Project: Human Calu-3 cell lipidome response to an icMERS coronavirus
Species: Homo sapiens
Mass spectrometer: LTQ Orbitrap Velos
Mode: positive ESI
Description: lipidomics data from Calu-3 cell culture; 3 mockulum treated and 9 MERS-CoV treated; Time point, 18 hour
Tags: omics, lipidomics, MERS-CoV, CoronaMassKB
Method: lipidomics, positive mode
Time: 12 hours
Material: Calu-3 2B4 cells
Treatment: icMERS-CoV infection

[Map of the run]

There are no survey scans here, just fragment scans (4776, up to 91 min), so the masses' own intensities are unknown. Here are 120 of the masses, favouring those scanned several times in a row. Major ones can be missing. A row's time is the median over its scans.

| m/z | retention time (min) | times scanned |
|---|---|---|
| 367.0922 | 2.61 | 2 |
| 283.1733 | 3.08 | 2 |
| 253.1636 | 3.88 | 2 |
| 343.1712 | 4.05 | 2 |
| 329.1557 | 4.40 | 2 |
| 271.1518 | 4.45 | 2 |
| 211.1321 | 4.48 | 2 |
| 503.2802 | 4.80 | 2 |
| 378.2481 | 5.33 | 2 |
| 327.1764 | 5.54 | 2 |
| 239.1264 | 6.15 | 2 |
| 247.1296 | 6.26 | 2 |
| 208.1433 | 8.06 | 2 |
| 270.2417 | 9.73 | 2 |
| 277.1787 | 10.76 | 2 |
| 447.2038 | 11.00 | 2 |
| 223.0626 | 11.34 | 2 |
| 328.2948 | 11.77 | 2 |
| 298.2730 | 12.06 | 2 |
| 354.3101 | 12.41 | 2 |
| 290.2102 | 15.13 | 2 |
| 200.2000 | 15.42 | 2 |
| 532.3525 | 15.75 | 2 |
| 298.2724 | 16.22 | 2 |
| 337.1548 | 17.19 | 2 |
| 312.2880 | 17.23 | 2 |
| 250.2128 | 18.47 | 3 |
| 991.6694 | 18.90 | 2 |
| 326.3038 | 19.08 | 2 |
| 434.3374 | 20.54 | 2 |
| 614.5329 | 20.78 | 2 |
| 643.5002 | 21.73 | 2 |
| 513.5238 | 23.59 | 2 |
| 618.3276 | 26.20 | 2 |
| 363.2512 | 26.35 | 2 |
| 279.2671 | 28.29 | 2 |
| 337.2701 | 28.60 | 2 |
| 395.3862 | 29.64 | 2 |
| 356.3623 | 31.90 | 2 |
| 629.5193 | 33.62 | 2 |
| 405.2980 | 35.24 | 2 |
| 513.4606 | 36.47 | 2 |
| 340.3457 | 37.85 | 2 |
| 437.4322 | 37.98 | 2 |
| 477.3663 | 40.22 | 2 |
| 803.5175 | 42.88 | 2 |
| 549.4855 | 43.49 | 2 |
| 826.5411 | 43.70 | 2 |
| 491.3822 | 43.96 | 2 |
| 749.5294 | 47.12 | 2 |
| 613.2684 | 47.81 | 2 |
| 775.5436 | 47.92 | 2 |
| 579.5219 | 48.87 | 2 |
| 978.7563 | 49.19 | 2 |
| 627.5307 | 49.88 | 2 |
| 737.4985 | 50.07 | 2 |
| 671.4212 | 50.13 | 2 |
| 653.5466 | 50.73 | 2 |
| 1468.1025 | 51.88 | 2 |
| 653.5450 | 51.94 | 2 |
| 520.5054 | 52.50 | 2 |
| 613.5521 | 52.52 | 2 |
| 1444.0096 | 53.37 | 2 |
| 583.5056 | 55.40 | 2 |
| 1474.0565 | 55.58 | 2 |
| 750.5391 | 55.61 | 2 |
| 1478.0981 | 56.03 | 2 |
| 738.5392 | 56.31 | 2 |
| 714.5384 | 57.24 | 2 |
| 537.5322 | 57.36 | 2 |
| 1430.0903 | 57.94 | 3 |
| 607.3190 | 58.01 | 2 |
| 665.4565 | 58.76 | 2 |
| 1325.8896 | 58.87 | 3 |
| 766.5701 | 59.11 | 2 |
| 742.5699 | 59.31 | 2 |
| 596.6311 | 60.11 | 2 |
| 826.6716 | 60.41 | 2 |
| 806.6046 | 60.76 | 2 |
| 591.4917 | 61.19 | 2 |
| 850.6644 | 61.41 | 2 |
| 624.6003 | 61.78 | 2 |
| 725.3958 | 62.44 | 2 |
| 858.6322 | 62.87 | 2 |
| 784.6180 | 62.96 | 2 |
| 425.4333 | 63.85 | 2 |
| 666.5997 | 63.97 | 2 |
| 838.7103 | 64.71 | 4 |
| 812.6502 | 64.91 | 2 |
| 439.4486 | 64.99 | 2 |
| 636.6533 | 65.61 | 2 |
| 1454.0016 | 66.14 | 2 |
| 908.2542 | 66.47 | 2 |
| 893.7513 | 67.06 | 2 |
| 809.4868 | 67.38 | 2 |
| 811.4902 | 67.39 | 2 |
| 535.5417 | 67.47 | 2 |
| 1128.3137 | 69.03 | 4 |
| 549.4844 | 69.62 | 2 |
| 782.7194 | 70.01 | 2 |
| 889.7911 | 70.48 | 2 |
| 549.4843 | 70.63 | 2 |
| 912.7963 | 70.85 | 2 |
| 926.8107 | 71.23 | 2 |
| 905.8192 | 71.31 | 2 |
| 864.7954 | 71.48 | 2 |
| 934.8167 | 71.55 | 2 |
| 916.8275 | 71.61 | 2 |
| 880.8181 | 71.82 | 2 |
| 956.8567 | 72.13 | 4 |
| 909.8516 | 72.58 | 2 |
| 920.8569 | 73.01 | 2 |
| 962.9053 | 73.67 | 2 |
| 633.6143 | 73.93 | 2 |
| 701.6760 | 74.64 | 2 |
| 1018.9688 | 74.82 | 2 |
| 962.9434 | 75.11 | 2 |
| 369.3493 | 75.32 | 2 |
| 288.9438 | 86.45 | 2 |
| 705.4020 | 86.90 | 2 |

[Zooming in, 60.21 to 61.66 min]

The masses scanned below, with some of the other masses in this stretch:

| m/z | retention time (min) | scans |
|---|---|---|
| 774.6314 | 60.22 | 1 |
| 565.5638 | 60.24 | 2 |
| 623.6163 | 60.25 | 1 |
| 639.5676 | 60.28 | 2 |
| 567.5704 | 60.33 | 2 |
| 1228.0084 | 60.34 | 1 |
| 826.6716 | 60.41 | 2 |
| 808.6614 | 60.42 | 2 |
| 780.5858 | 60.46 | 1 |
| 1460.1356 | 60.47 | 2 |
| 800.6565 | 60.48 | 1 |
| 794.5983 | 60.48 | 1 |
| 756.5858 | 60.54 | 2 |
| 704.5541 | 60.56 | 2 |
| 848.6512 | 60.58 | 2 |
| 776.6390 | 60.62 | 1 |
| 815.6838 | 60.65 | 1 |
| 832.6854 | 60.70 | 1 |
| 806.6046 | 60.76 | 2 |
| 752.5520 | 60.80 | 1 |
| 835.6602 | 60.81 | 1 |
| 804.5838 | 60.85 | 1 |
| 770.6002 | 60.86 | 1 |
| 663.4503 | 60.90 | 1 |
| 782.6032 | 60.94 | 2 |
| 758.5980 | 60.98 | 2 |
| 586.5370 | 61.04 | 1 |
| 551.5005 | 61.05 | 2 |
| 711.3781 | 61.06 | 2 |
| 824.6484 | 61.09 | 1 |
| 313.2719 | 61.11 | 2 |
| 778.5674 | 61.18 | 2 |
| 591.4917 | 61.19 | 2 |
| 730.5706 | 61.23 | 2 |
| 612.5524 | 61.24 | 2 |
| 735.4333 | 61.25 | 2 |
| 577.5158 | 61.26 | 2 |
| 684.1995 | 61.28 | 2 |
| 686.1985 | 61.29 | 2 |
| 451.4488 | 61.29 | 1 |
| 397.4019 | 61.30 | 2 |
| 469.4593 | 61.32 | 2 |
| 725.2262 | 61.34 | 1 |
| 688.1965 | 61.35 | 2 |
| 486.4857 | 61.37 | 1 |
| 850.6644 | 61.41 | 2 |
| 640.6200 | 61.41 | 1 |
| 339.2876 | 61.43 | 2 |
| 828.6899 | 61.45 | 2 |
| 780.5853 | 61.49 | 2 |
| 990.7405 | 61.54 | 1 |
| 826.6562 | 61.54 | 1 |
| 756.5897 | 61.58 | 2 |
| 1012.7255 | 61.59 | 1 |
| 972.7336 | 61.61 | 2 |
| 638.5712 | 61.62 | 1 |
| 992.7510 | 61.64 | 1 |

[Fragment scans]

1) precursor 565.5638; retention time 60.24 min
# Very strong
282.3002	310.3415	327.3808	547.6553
Ion formula probably C36H73N2O2+. A better scan would help confirm this. Much of the strong signal is not assigned to this ion.

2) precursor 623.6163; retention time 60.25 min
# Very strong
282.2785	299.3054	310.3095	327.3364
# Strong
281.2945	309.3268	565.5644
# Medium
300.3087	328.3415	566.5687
Ion formula probably C38H79N4O2+. A better scan would help confirm this.
Annotated peaks:
- m/z 281.2945 C18H37N2+
- m/z 282.2785 C18H36NO+
- m/z 299.3054 C18H39N2O+
- m/z 309.3268 C20H41N2+
- m/z 310.3095 C20H40NO+
- m/z 327.3364 C20H43N2O+
- m/z 565.5644 C36H73N2O2+ (loss of C2H6N2)
Chance of each structure for C38H78N4O2 [M+H]+:
- 0.27 CCCCCCCCCCCCCCCC(=O)NCCNCCNCCNC(=O)CCCCCCCCCCCCCCC
- 0.73 other

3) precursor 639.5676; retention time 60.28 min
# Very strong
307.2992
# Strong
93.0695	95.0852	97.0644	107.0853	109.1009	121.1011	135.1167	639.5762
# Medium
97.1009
Ion formula probably C43H75O3+.
Annotated peaks:
- m/z 93.0695 C7H9+
- m/z 95.0852 C7H11+
- m/z 97.0644 C6H9O+
- m/z 97.1009 C7H13+
- m/z 107.0853 C8H11+
- m/z 109.1009 C8H13+
- m/z 121.1011 C9H13+
- m/z 135.1167 C10H15+
- m/z 307.2992 C21H39O+
- m/z 639.5762 precursor

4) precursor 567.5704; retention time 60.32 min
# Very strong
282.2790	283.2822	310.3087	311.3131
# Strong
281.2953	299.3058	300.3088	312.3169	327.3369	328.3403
The ion is C36H73N2O2+. What was isolated is the M+2 isotope of that ion.

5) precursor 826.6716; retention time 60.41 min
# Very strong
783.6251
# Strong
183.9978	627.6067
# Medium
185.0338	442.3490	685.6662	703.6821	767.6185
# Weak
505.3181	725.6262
Ion formula probably C48H92NO9+. A better scan would help confirm this.

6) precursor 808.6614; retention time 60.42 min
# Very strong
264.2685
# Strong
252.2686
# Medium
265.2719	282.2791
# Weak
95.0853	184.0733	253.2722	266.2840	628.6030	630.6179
[M+H]+ of HexCer 18:1;O2/24:2, C48H89NO8 (rule-based lipid annotation). Double-bond positions are not determined.
Annotated peaks:
- m/z 252.2686 C17H34N+
- m/z 264.2685 C18H34N+
- m/z 282.2791 C18H36NO+

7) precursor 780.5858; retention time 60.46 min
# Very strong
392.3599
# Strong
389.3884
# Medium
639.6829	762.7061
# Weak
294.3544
Ion formula probably C45H83NO7P+. A better scan would help confirm this.

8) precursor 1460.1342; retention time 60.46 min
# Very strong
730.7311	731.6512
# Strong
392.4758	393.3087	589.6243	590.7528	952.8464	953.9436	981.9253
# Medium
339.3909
Ion formula probably C82H161N2O14P2+. Another ion of the same compound would help confirm this. Much of the strong signal is not assigned to this ion.

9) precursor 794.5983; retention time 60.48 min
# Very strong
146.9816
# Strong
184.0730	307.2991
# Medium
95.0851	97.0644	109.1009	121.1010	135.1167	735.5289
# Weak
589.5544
Tentatively the lipid PC O-36:2 (C44H86NO7P, [M+Na]+).
Annotated peaks:
- m/z 95.0851 C7H11+
- m/z 97.0644 C6H9O+
- m/z 109.1009 C8H13+
- m/z 121.1010 C9H13+
- m/z 135.1167 C10H15+
- m/z 146.9816 C2H5NaO4P+
- m/z 307.2991 C21H39O+
- m/z 735.5289 C41H77NaO7P+ (loss of C3H9N)

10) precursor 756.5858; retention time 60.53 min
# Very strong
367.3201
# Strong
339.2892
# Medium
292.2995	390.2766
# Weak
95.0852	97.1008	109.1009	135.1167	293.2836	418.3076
The ion is C43H83NO7P+. Likely class: Glycerophospholipids.
Annotated peaks:
- m/z 292.2995 C20H38N+
- m/z 339.2892 C21H39O3+
- m/z 367.3201 C23H43O3+
- m/z 390.2766 C20H41NO4P+
- m/z 418.3076 C22H45NO4P+

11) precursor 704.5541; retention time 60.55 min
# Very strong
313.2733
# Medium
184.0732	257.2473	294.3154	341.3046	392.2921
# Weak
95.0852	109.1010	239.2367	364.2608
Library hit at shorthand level: PE O-34:1 | C39H78NO7P | [M+H]+. Sum composition; the individual chains are not resolved. Belongs to ether phosphatidylethanolamine.
Annotated peaks:
- m/z 95.0852 C7H11+
- m/z 109.1010 C8H13+
- m/z 184.0732 C5H15NO4P+
- m/z 239.2367 C16H31O+
- m/z 257.2473 C16H33O2+
- m/z 294.3154 C20H40N+
- m/z 313.2733 C19H37O3+
- m/z 341.3046 C21H41O3+
- m/z 392.2921 C20H43NO4P+

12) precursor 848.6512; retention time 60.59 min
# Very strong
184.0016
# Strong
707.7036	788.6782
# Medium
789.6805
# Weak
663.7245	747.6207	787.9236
Ion formula probably C48H91NNaO9+. A better scan would help confirm this.

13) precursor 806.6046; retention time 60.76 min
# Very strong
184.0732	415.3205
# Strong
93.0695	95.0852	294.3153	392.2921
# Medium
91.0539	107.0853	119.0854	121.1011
Ion formula probably C47H85NO7P+.
Annotated peaks:
- m/z 91.0539 C7H7+
- m/z 93.0695 C7H9+
- m/z 95.0852 C7H11+
- m/z 107.0853 C8H11+
- m/z 119.0854 C9H11+
- m/z 121.1011 C9H13+
- m/z 184.0732 C5H15NO4P+
- m/z 294.3153 C20H40N+
- m/z 392.2921 C20H43NO4P+
- m/z 415.3205 C27H43O3+

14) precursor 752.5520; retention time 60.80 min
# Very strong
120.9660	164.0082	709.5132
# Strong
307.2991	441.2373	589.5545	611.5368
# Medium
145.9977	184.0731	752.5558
Losses from the precursor: C2H8NO4P to 611.5368.

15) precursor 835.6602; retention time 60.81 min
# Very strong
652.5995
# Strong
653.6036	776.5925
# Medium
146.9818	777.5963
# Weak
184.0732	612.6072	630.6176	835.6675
C47H93N2NaO6P+; most likely C47H93N2O6P as [M+Na]+. No structure assigned. Likely class: Sphingolipids.
Annotated peaks:
- m/z 146.9818 C2H5NaO4P+
- m/z 776.5925 C44H84NNaO6P+ (loss of C3H9N)
- m/z 835.6675 precursor

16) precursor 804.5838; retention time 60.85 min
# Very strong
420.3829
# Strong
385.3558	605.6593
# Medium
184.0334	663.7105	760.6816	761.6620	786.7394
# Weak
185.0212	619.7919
The ion is C47H83NO7P+. Likely class: Glycerophospholipids. A better scan would help confirm this.
Annotated peaks:
- m/z 420.3829 C27H50NO2+

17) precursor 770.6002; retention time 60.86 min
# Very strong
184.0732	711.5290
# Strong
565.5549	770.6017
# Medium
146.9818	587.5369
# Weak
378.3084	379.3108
Ion formula probably C42H86NNaO7P+. Likely class: Glycerophospholipids.
Annotated peaks:
- m/z 146.9818 C2H5NaO4P+
- m/z 565.5549 C37H73O3+
- m/z 711.5290 C39H77NaO7P+ (loss of C3H9N)
- m/z 770.6017 precursor

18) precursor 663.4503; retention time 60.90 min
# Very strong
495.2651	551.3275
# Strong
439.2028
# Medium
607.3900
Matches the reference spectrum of Tris(2,4-di-tert-butylphenyl)phosphate. Formula C42H63O4P, ion [M+H]+, structure CC(C)(C)c1ccc(OP(=O)(Oc2ccc(C(C)(C)C)cc2C(C)(C)C)Oc2ccc(C(C)(C)C)cc2C(C)(C)C)c(C(C)(C)C)c1. A positional isomer or stereoisomer could give the same spectrum. Compound class: Organic acids and derivatives / Organic phosphoric acids and derivatives.
Annotated peaks:
- m/z 439.2028 C26H32O4P+
- m/z 495.2651 C30H40O4P+
- m/z 551.3275 C34H48O4P+
- m/z 607.3900 C38H56O4P+ (loss of C4H8)

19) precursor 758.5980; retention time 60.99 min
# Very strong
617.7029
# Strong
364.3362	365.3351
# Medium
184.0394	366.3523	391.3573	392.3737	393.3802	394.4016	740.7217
Ion formula probably C43H85NO7P+. A better scan would help confirm this. Much of the strong signal is not assigned to this ion.

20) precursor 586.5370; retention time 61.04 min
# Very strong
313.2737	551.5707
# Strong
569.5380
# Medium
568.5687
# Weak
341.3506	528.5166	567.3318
The ion is C35H72NO5+. Likely class: Glycerolipids.
Annotated peaks:
- m/z 313.2737 C19H37O3+

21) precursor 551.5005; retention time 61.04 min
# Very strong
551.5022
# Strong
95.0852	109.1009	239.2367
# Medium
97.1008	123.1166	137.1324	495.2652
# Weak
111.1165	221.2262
The ion is C35H67O4+. Likely class: Glycerolipids.
Annotated peaks:
- m/z 95.0852 C7H11+
- m/z 97.1008 C7H13+
- m/z 109.1009 C8H13+
- m/z 111.1165 C8H15+
- m/z 123.1166 C9H15+
- m/z 137.1324 C10H17+
- m/z 221.2262 C16H29+
- m/z 239.2367 C16H31O+
- m/z 551.5022 precursor

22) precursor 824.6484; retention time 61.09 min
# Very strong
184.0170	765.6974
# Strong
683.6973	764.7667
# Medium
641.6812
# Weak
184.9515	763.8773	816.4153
Ion formula probably C48H91NO7P+. A better scan would help confirm this.

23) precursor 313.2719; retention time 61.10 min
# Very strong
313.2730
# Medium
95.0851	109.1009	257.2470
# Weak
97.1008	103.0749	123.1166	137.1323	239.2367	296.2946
The ion is C19H37O3+. Likely class: Glycerolipids.
Annotated peaks:
- m/z 95.0851 C7H11+
- m/z 97.1008 C7H13+
- m/z 103.0749 C5H11O2+
- m/z 109.1009 C8H13+
- m/z 123.1166 C9H15+
- m/z 137.1323 C10H17+
- m/z 239.2367 C16H31O+ (loss of C3H6O2)
- m/z 257.2470 C16H33O2+ (loss of C3H4O)
- m/z 313.2730 precursor

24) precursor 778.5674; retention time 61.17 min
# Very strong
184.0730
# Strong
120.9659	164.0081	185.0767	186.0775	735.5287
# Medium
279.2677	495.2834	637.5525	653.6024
Ion formula probably C43H82NNaO7P+. Likely class: Glycerophospholipids.
Annotated peaks:
- m/z 164.0081 C2H8NNaO4P+
- m/z 279.2677 C19H35O+
- m/z 495.2834 C25H45NaO6P+
- m/z 735.5287 C41H77NaO7P+ (loss of C2H5N)

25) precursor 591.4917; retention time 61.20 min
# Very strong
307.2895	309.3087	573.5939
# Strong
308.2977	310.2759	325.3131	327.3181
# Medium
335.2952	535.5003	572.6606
Ion formula probably C35H68NaO5+. A better scan would help confirm this.

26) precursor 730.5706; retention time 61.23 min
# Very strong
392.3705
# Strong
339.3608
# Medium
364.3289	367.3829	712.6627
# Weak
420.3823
Ion formula probably C41H81NO7P+. A better scan would help confirm this. Much of the strong signal is not assigned to this ion.

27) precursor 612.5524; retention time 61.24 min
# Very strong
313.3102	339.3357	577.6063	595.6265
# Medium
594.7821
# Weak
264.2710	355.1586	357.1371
Ion formula probably C37H74NO5+. A better scan would help confirm this. Much of the strong signal is not assigned to this ion.

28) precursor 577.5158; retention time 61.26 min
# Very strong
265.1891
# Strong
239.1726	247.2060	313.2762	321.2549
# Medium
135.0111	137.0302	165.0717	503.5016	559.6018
Ion formula probably C37H69O4+. A better scan would help confirm this.

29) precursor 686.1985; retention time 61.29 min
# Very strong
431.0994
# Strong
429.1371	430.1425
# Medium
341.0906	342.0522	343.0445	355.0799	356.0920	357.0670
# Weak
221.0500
Reads as siloxane background ion. A better scan would help confirm this.

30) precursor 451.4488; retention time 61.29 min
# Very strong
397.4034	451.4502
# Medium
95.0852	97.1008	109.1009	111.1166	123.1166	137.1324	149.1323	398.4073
Formula candidates: C30H59O2+, score 0.85. If C30H59O2+: peaks explained: 397.4034 C26H53O2+, 149.1323 C11H17+, 137.1324 C10H17+, 123.1166 C9H15+, 111.1166 C8H15+, 109.1009 C8H13+, 97.1008 C7H13+, 95.0852 C7H11+.

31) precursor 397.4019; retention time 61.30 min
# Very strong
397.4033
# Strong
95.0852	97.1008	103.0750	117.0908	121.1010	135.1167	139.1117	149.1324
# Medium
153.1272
Ion formula probably C26H53O2+. Likely class: Fatty Acyls.
Annotated peaks:
- m/z 95.0852 C7H11+
- m/z 97.1008 C7H13+
- m/z 103.0750 C5H11O2+
- m/z 117.0908 C6H13O2+
- m/z 121.1010 C9H13+
- m/z 135.1167 C10H15+
- m/z 139.1117 C9H15O+
- m/z 149.1324 C11H17+
- m/z 153.1272 C10H17O+
- m/z 397.4033 precursor

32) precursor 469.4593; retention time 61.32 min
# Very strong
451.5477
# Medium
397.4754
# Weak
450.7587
Ion formula probably C30H61O3+. A better scan would help confirm this. Much of the strong signal is not assigned to this ion.

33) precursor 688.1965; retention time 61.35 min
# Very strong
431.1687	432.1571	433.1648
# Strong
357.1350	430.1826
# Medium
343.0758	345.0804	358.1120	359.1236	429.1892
Formula candidates: C29H39NO16P+, score 0.23.

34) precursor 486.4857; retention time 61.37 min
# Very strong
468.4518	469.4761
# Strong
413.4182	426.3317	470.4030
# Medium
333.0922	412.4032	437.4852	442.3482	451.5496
Ion formula probably C30H64NO3+. A better scan would help confirm this.

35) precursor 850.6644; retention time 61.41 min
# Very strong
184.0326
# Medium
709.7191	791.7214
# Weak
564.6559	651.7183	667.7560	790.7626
Ion formula probably C50H93NO7P+.

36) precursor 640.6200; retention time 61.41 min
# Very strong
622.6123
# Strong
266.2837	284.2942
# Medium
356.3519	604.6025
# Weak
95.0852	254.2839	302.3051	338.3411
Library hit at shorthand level: Cer 40:0;O3 | C40H81NO4 | [M+H]+. Only the total of carbons and double bonds is known. Class: ceramide.
Annotated peaks:
- m/z 95.0852 C7H11+
- m/z 254.2839 C17H36N+
- m/z 266.2837 C18H36N+
- m/z 284.2942 C18H38NO+
- m/z 302.3051 C18H40NO2+
- m/z 338.3411 C22H44NO+
- m/z 356.3519 C22H46NO2+
- m/z 604.6025 C40H78NO2+ (loss of 2 H2O)
- m/z 622.6123 C40H80NO3+ (loss of H2O)

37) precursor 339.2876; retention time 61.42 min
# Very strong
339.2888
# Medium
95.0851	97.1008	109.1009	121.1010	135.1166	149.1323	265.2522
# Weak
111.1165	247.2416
C21H39O3+; most likely C21H40O4 as [M+H-H2O]+. No structure assigned.
Annotated peaks:
- m/z 95.0851 C7H11+
- m/z 97.1008 C7H13+
- m/z 109.1009 C8H13+
- m/z 111.1165 C8H15+
- m/z 121.1010 C9H13+
- m/z 135.1166 C10H15+
- m/z 149.1323 C11H17+
- m/z 247.2416 C18H31+ (loss of C3H8O3)
- m/z 265.2522 C18H33O+ (loss of C3H6O2)
- m/z 339.2888 precursor

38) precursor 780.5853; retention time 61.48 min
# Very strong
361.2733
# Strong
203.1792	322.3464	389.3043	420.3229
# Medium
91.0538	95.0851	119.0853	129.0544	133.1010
The ion is C45H83NO7P+. Likely class: Glycerophospholipids.
Annotated peaks:
- m/z 91.0538 C7H7+
- m/z 95.0851 C7H11+
- m/z 119.0853 C9H11+
- m/z 129.0544 C6H9O3+
- m/z 133.1010 C10H13+
- m/z 203.1792 C15H23+
- m/z 322.3464 C22H44N+
- m/z 361.2733 C23H37O3+
- m/z 389.3043 C25H41O3+
- m/z 420.3229 C22H47NO4P+

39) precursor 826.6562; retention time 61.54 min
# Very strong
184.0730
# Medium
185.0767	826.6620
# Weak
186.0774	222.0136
Tentatively the lipid PC O-40:4 (C48H90NO7P, [M+H]+). What was isolated is the M+2 isotope of that ion.

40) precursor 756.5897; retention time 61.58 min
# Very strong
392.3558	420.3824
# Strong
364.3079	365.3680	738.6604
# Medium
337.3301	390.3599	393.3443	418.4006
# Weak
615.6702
Ion formula probably C43H83NO7P+. Likely class: Glycerophospholipids. A better scan would help confirm this.
Annotated peaks:
- m/z 420.3824 C27H50NO2+

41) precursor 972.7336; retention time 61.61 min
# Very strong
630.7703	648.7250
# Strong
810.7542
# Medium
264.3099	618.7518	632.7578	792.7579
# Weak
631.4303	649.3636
The ion is C54H102NO13+. A better scan would help confirm this.

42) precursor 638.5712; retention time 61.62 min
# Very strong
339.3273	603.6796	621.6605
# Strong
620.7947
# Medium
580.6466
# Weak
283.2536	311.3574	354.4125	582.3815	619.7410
Reads as inorganic or metal-containing ion.

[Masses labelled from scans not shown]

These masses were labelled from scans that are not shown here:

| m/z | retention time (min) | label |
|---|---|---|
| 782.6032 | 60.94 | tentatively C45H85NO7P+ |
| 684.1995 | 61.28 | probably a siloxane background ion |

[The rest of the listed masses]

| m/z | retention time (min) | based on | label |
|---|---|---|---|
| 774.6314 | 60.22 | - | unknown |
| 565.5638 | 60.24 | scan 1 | tentatively C36H73N2O2+ (the spectrum may be mixed) |
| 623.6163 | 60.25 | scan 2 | tentatively C38H79N4O2+ |
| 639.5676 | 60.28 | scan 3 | tentatively C43H75O3+ |
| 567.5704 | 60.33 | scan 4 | perhaps an isotope peak of C36H73N2O2+ |
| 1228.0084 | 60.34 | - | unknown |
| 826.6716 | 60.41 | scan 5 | tentatively C48H92NO9+ |
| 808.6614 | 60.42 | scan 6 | HexCer 18:1;O2/24:2, C48H89NO8 [M+H]+ |
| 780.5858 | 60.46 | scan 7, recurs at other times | tentatively C45H83NO7P+ (perhaps background, or a peak's tail) |
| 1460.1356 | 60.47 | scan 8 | tentatively C82H161N2O14P2+ (the spectrum may be mixed) |
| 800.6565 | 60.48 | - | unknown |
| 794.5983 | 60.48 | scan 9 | tentatively PC O-36:2, C44H86NO7P [M+Na]+ |
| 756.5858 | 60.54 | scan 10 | C43H83NO7P+ |
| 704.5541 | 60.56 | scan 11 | putatively PE O-34:1, C39H78NO7P [M+H]+ |
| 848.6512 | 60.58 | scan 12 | tentatively C48H91NNaO9+ |
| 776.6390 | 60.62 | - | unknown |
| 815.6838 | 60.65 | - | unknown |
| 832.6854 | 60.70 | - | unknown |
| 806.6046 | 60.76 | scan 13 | tentatively C47H85NO7P+ |
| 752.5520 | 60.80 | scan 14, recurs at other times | unknown (perhaps background, or a peak's tail) |
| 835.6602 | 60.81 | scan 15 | probably C47H93N2O6P [M+Na]+ |
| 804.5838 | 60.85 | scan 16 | probably C47H83NO7P+ |
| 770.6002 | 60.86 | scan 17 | tentatively C42H86NNaO7P+ |
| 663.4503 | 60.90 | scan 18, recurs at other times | putatively Tris(2,4-di-tert-butylphenyl)phosphate, C42H63O4P [M+H]+, usually a lab contaminant (perhaps background, or a peak's tail) |
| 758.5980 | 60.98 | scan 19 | tentatively C43H85NO7P+ (the spectrum may be mixed) |
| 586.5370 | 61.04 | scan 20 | C35H72NO5+ |
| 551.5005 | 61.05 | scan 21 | C35H67O4+ |
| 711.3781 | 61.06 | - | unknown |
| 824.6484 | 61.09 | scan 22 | tentatively C48H91NO7P+ |
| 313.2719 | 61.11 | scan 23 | C19H37O3+ |
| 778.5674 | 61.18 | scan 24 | tentatively C43H82NNaO7P+ |
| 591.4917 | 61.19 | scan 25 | tentatively C35H68NaO5+ |
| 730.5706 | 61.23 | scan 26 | tentatively C41H81NO7P+ (the spectrum may be mixed) |
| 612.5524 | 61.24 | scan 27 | tentatively C37H74NO5+ (the spectrum may be mixed) |
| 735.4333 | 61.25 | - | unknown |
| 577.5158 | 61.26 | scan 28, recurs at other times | tentatively C37H69O4+ (perhaps background, or a peak's tail) |
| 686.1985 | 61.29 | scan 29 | probably a siloxane background ion |
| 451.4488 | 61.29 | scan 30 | unknown |
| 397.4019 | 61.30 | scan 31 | tentatively C26H53O2+ |
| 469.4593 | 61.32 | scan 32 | tentatively C30H61O3+ (the spectrum may be mixed) |
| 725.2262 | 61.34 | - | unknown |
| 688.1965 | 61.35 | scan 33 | unknown |
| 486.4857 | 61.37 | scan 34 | tentatively C30H64NO3+ |
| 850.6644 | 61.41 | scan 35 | tentatively C50H93NO7P+ |
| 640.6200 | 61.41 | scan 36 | putatively Cer 40:0;O3, C40H81NO4 [M+H]+ |
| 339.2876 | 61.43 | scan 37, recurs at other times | probably C21H40O4 [M+H-H2O]+ (perhaps background, or a peak's tail) |
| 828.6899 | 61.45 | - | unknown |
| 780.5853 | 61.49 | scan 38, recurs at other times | C45H83NO7P+ (perhaps background, or a peak's tail) |
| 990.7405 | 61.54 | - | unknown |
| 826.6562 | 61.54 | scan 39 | perhaps an isotope peak of C48H91NO7P+ |
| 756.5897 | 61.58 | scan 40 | tentatively C43H83NO7P+ |
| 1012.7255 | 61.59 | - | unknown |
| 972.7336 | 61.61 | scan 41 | probably C54H102NO13+ |
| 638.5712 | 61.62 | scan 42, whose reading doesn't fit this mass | unknown |
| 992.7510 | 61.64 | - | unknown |